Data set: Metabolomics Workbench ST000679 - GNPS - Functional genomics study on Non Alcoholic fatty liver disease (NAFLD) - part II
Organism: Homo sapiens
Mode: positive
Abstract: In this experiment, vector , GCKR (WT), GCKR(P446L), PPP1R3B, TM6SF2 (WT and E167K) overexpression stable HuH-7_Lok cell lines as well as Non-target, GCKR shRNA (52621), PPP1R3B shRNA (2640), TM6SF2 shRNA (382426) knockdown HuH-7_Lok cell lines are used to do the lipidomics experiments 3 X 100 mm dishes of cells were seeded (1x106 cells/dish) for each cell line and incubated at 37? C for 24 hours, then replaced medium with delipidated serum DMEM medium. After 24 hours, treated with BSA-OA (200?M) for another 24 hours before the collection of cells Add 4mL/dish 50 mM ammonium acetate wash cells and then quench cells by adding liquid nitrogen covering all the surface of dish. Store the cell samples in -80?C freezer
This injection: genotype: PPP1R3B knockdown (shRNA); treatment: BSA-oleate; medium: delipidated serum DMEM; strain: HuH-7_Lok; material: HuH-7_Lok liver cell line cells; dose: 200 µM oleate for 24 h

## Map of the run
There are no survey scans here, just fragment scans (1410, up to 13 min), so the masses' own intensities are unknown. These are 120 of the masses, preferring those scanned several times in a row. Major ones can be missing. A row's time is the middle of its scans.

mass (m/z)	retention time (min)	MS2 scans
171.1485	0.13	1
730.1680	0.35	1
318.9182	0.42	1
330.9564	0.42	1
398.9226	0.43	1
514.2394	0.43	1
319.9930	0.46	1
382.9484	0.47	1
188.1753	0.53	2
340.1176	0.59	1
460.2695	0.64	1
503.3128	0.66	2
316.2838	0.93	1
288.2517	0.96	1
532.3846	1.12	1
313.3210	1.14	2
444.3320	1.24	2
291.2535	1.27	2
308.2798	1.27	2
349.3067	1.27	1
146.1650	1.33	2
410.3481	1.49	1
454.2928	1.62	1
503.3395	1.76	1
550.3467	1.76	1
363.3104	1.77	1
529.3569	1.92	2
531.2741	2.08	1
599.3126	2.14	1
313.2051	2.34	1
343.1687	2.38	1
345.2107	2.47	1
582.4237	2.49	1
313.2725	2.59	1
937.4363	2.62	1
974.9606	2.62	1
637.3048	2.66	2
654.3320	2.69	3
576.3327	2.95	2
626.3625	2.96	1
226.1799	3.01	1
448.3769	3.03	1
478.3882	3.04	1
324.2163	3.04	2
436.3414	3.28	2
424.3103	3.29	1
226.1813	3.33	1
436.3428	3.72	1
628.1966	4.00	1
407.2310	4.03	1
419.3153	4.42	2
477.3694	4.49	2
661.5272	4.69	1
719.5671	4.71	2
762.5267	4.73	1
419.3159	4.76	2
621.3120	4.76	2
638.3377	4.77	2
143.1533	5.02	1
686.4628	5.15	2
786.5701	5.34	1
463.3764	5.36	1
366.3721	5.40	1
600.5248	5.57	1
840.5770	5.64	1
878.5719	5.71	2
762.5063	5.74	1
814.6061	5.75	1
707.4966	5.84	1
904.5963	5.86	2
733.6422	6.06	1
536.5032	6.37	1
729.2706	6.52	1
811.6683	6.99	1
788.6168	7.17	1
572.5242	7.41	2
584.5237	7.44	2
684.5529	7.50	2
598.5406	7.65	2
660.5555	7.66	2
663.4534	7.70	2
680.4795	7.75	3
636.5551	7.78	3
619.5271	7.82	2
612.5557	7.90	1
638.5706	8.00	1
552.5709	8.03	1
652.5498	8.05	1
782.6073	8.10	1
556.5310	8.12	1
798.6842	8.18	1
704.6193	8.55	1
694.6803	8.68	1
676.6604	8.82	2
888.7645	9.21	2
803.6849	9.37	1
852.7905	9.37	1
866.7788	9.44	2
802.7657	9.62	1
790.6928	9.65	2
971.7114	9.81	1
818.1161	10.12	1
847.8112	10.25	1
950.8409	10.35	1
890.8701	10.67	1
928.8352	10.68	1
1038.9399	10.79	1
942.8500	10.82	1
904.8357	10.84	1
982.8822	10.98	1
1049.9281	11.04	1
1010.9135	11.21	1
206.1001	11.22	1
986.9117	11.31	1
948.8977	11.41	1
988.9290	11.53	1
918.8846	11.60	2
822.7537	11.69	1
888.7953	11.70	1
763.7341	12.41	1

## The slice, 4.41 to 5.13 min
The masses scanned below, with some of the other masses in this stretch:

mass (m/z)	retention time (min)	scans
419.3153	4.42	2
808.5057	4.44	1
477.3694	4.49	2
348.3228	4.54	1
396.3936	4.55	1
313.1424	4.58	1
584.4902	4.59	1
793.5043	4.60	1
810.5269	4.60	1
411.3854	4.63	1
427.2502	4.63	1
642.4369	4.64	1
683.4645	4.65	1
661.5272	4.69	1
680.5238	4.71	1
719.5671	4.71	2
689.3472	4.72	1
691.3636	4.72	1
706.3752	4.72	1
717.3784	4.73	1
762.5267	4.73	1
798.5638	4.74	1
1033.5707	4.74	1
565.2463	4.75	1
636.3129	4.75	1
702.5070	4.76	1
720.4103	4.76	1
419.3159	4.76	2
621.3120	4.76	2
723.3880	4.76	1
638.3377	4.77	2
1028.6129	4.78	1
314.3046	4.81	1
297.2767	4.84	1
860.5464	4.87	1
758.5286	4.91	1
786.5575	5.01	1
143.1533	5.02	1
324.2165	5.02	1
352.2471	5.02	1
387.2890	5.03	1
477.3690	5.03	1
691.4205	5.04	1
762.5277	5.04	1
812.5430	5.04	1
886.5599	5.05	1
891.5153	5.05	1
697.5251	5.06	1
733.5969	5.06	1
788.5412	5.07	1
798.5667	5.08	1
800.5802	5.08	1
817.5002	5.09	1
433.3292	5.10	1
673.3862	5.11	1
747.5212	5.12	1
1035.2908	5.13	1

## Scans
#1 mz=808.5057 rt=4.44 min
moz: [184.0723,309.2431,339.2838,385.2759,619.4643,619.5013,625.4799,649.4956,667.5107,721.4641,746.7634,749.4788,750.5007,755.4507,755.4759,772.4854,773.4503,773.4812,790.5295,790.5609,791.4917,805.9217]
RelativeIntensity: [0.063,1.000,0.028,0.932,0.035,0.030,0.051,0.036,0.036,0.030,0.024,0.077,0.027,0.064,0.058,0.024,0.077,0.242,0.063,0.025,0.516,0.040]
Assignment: The ion is C44H75NO10P+. Likely class: Glycerophospholipids.
Annotated peaks:
- 749.4788 C42H70O9P+ (C2H5NO lost)
- 309.2431 C19H33O3+
- 184.0723 C5H15NO4P+

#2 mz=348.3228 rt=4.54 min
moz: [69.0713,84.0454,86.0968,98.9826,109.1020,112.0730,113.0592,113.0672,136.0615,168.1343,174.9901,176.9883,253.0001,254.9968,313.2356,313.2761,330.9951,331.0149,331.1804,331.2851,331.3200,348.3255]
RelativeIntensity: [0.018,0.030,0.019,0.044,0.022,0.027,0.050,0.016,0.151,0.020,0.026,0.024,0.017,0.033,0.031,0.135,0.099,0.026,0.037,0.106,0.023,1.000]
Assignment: Tentative composition C23H42NO+.

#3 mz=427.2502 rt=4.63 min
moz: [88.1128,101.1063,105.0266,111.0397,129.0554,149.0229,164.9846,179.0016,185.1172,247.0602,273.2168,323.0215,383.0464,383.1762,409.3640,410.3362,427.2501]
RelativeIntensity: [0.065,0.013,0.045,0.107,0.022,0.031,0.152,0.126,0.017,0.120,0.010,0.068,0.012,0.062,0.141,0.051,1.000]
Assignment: Fragments with one fitting formula: 101.1063 C5H13N2+, 88.1128 C5H14N+. No formula scored well. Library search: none.

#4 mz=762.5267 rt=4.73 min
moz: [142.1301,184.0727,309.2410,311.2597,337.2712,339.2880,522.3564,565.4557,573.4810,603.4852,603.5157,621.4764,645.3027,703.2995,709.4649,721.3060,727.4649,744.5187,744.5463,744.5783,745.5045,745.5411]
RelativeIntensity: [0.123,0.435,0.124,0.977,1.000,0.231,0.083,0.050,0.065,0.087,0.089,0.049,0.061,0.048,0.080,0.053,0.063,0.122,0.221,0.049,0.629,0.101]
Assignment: The ion is C40H77NO10P+. Likely class: Glycerophospholipids.
Annotated peaks:
- 745.5045 C40H74O10P+ (NH3 lost)
- 744.5187 C40H75NO9P+ (H2O lost)
- 603.5157 C35H71O7+
- 522.3564 C26H53NO7P+
- 339.2880 C21H39O3+
- 337.2712 C21H37O3+
- 309.2410 C19H33O3+
- 184.0727 C5H15NO4P+

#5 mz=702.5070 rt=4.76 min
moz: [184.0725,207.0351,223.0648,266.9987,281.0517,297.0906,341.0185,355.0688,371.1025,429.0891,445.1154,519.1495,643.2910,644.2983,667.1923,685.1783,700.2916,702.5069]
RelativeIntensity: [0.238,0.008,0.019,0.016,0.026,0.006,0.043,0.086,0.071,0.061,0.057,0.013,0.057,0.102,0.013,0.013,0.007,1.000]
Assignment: Lipid: PC 30:2 (C38H72NO8P, [M+H]+).
Annotated peaks:
- 702.5069 C38H73NO8P+ precursor
- 184.0725 C5H15NO4P+

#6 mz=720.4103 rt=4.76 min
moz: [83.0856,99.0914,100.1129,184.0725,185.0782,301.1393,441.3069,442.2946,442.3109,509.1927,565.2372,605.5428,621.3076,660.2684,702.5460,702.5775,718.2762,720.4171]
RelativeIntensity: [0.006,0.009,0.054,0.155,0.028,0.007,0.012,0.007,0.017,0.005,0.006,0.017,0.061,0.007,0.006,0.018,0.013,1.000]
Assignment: Fragments with one fitting formula: 100.1129 C6H14N+, 99.0914 C5H11N2+. No formula scored well. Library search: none.

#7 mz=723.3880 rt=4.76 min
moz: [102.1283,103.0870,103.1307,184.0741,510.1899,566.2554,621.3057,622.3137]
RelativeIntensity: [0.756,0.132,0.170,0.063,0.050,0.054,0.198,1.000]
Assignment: Fragments with one fitting formula: 103.0870 C4H11N2O+, 102.1283 C6H16N+. No formula scored well. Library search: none.

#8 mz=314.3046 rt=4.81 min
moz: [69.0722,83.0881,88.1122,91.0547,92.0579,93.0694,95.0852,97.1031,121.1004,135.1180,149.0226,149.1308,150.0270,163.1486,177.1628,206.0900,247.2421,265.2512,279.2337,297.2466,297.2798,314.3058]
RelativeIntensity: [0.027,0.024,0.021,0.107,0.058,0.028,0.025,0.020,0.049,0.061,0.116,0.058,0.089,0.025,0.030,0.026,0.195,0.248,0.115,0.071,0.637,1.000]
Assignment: The ion is C19H40NO2+.
Annotated peaks:
- 314.3058 C19H40NO2+ precursor
- 297.2798 C19H37O2+ (NH3 lost)
- 265.2512 C18H33O+
- 247.2421 C18H31+
- 121.1004 C9H13+
- 93.0694 C7H9+
- 91.0547 C7H7+

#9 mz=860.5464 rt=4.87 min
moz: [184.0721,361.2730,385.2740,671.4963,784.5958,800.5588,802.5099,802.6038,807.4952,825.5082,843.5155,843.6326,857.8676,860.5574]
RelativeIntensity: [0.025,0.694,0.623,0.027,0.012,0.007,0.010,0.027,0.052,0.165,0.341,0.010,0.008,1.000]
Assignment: Tentative composition C48H79NO10P+.
Annotated peaks:
- 843.5155 C48H76O10P+ (NH3 lost)
- 825.5082 C48H74O9P+ (H2O + NH3 lost)
- 807.4952 C48H72O8P+ (2 H2O + NH3 lost)
- 385.2740 C25H37O3+
- 361.2730 C23H37O3+

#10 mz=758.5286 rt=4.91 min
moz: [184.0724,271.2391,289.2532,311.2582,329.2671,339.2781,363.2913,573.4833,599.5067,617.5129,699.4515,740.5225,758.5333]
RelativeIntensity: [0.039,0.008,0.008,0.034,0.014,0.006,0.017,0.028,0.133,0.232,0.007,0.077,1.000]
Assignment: The ion is C41H77NO9P+. Likely class: Glycerophospholipids.
Annotated peaks:
- 758.5333 C41H77NO9P+ precursor
- 740.5225 C41H75NO8P+ (H2O lost)
- 617.5129 C39H69O5+
- 599.5067 C39H67O4+
- 573.4833 C37H65O4+
- 329.2671 C19H37O4+
- 311.2582 C19H35O3+
- 184.0724 C5H15NO4P+

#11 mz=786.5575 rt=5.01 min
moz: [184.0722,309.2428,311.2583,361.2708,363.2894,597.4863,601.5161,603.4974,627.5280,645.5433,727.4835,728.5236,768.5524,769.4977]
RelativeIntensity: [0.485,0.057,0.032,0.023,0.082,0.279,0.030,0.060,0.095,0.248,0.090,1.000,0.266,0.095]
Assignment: Tentative composition C43H81NO9P+.
Annotated peaks:
- 768.5524 C43H79NO8P+ (H2O lost)
- 728.5236 C40H75NO8P+ (C3H6O lost)
- 645.5433 C41H73O5+
- 603.4974 C38H67O5+
- 597.4863 C32H70O7P+
- 363.2894 C23H39O3+
- 309.2428 C19H33O3+
- 184.0722 C5H15NO4P+

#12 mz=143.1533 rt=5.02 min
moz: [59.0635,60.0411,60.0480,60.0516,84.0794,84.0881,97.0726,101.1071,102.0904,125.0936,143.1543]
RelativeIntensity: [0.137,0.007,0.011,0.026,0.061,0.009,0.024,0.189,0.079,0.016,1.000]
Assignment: Precursor loses C3H6 to 101.1071, C3H9N to 84.0794. Fragments with one fitting formula: 101.1071 C5H13N2+. No formula scored well. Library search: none.

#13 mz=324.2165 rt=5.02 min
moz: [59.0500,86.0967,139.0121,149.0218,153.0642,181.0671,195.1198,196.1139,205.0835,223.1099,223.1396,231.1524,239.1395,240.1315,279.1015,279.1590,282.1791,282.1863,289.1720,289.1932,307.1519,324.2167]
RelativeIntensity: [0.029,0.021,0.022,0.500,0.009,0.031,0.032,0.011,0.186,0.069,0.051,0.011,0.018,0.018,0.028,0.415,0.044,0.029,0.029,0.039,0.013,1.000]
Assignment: Tentative composition C18H30NO4+. A better scan would help confirm this.

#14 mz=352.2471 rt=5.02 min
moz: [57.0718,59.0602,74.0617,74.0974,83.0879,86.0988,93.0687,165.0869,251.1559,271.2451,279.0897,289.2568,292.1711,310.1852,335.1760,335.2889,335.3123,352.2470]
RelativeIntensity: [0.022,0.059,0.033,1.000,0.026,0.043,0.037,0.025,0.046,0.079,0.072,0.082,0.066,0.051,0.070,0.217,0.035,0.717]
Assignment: Fragments with one fitting formula: 74.0974 C4H12N+, 59.0602 C2H7N2+. No formula scored well. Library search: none.

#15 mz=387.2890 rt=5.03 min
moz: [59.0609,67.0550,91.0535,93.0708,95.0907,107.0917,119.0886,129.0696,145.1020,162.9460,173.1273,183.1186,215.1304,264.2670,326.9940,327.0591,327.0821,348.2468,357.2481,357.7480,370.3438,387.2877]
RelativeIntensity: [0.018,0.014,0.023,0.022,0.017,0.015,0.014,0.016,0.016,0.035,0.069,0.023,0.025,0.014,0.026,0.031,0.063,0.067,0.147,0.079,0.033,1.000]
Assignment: Fragments with one fitting formula: 145.1020 C11H13+, 129.0696 C10H9+, 93.0708 C7H9+, 91.0535 C7H7+, 67.0550 C5H7+, 59.0609 C2H7N2+. Often a marker: 91.0535 (benzyl or tropylium); isomers are possible. No formula scored well. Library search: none.

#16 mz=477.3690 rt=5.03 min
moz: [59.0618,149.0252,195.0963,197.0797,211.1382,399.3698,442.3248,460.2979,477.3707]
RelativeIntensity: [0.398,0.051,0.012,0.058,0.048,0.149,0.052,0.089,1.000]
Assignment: Tentative composition C28H49N2O4+. This ion alone may not settle the call.

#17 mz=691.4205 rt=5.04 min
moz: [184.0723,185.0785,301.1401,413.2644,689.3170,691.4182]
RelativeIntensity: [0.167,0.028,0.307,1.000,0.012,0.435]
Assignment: Tentative composition C40H60NaO8+. A better scan would help confirm this.
Annotated peaks:
- 691.4182 C40H60NaO8+ precursor
- 413.2644 C24H38NaO4+
- 301.1401 C16H22NaO4+

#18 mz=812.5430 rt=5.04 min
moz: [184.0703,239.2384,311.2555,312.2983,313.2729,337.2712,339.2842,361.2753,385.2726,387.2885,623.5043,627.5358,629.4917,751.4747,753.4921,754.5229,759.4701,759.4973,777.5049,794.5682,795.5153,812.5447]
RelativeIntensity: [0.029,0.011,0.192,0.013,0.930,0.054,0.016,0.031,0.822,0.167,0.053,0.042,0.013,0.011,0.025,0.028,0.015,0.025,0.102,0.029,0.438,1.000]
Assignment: The ion is C44H79NO10P+. Likely class: Glycerophospholipids.
Annotated peaks:
- 812.5447 C44H79NO10P+ precursor
- 795.5153 C44H76O10P+ (NH3 lost)
- 777.5049 C44H74O9P+ (H2O + NH3 lost)
- 627.5358 C41H71O4+
- 387.2885 C25H39O3+
- 337.2712 C21H37O3+
- 313.2729 C19H37O3+
- 311.2555 C19H35O3+

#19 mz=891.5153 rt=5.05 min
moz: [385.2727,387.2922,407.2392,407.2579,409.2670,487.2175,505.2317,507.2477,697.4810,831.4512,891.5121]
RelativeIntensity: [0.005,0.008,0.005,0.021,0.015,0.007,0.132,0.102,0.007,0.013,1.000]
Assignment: Tentative composition C50H77NaO10P+.
Annotated peaks:
- 891.5121 C50H77NaO10P+ precursor
- 831.4512 C47H69NaO9P+ (C3H8O lost)

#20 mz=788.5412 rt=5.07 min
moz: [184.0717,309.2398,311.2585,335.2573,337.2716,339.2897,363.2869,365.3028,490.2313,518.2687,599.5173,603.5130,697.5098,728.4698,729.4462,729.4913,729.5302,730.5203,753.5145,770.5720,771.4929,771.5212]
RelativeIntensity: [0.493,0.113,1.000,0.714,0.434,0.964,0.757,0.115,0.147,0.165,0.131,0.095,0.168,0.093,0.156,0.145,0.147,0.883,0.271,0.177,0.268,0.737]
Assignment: Likely formula C42H78NO10P ([M+H]+, ion C42H79NO10P+). Likely class: Glycerophospholipids. A better scan would help confirm this.
Annotated peaks:
- 771.5212 C42H76O10P+ (NH3 lost)
- 729.5302 C40H76NO8P+•
- 729.4913 C39H72NO9P+•
- 599.5173 C36H72O4P+
- 490.2313 C23H39O9P+•
- 365.3028 C23H41O3+
- 363.2869 C23H39O3+
- 339.2897 C21H39O3+
- 337.2716 C21H37O3+
- 335.2573 C21H35O3+
- 311.2585 C19H35O3+
- 309.2398 C19H33O3+

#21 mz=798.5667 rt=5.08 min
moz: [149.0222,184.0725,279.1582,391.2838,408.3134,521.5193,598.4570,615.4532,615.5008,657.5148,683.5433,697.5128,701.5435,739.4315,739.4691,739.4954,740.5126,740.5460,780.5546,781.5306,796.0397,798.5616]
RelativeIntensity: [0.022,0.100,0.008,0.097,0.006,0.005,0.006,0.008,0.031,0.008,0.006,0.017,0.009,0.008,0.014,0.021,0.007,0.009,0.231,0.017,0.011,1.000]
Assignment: Likely formula C44H80NO9P ([M+H]+, ion C44H81NO9P+). Likely class: Glycerophospholipids.
Annotated peaks:
- 798.5616 C44H81NO9P+ precursor
- 780.5546 C44H79NO8P+ (H2O lost)
- 697.5128 C40H74O7P+
- 391.2838 C24H39O4+
- 184.0725 C5H15NO4P+
- 149.0222 C8H5O3+

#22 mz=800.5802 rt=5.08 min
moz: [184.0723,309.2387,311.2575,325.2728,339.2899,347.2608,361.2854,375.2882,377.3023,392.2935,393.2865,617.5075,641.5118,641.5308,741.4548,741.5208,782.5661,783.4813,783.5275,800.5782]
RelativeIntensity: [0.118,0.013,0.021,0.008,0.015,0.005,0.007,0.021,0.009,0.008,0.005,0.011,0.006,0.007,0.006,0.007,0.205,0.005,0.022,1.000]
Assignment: Probably PC 36:3;O, C44H82NO9P, as [M+H]+.
Annotated peaks:
- 800.5782 C44H83NO9P+ precursor
- 782.5661 C44H81NO8P+ (H2O lost)
- 377.3023 C24H41O3+
- 375.2882 C24H39O3+
- 339.2899 C21H39O3+
- 311.2575 C19H35O3+
- 184.0723 C5H15NO4P+

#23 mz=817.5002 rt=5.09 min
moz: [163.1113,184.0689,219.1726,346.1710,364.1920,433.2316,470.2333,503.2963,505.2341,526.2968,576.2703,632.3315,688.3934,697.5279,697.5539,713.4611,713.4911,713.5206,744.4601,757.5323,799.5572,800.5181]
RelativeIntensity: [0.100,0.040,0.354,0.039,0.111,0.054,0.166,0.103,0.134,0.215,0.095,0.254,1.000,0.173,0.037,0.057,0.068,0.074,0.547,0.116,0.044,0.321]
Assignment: The ion is C44H75NaO10P+. This ion alone may not settle the call.

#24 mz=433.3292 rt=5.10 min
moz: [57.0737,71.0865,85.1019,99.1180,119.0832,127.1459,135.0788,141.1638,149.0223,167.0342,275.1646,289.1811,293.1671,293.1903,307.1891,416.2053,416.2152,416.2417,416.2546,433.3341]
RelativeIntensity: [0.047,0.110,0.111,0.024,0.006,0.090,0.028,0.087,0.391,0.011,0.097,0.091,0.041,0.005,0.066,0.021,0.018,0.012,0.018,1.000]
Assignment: Likely formula C27H44O4 ([M+H]+, ion C27H45O4+).
Annotated peaks:
- 433.3341 C27H45O4+ precursor
- 307.1891 C18H27O4+
- 289.1811 C18H25O3+
- 275.1646 C17H23O3+
- 149.0223 C8H5O3+
- 141.1638 C10H21+
- 85.1019 C6H13+
- 71.0865 C5H11+

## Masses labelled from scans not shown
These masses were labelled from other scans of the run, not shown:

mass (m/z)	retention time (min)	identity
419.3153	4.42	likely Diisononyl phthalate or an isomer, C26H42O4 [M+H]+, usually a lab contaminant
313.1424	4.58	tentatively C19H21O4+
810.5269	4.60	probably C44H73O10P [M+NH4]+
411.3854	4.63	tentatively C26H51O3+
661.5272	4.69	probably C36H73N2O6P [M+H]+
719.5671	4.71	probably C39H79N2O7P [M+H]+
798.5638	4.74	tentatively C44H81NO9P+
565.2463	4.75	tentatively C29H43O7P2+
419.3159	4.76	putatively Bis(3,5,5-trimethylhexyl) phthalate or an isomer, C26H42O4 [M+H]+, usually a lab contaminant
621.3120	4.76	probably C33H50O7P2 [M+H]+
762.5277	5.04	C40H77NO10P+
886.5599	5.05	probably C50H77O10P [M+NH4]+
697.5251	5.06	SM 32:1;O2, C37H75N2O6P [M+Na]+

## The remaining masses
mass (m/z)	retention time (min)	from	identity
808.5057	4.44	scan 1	C44H75NO10P+
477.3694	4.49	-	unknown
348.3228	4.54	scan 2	tentatively C23H42NO+
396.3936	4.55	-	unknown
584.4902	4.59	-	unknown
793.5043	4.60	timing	probably [M+H]+ of the molecule that gives 810.5269 (C44H73O10P)
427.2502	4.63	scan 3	unknown
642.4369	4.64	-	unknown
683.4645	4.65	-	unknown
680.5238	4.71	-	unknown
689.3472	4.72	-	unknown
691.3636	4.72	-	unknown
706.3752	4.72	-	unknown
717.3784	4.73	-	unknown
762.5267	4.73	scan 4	C40H77NO10P+
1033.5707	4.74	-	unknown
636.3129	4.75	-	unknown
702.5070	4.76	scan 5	PC 30:2, C38H72NO8P [M+H]+
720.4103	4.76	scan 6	unknown
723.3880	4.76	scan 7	unknown
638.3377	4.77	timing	probably [M+NH4]+ of the molecule that gives 621.3120 (C33H50O7P2)
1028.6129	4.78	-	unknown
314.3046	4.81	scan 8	C19H40NO2+
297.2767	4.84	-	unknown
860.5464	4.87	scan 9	tentatively C48H79NO10P+
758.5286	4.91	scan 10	C41H77NO9P+
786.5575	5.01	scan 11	tentatively C43H81NO9P+
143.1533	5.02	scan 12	unknown
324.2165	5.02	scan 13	tentatively C18H30NO4+
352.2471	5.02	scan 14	unknown
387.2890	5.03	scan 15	unknown
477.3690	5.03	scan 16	tentatively C28H49N2O4+
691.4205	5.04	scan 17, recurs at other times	tentatively C40H60NaO8+ (perhaps background, or a peak's tail)
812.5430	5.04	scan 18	C44H79NO10P+
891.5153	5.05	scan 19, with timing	probably [M+Na]+ of the molecule that gives 886.5599 (C50H77O10P)
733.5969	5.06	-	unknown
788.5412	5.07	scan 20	probably C42H78NO10P [M+H]+
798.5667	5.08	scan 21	probably C44H80NO9P [M+H]+
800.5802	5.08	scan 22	likely PC 36:3;O, C44H82NO9P [M+H]+
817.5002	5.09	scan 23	probably C44H75NaO10P+
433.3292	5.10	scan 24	probably C27H44O4 [M+H]+
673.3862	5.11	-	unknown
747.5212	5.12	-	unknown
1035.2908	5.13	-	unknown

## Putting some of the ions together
- At 4.60 min, 2 masses probably come from one molecule, C44H73O10P: 810.5269 [M+NH4]+ and 793.5043 [M+H]+.
- At 4.76 min, 2 masses probably come from one molecule, C33H50O7P2: 621.3120 [M+H]+ and 638.3377 [M+NH4]+.
- At 5.05 min, 2 masses probably come from one molecule, C50H77O10P: 886.5599 [M+NH4]+ and 891.5153 [M+Na]+.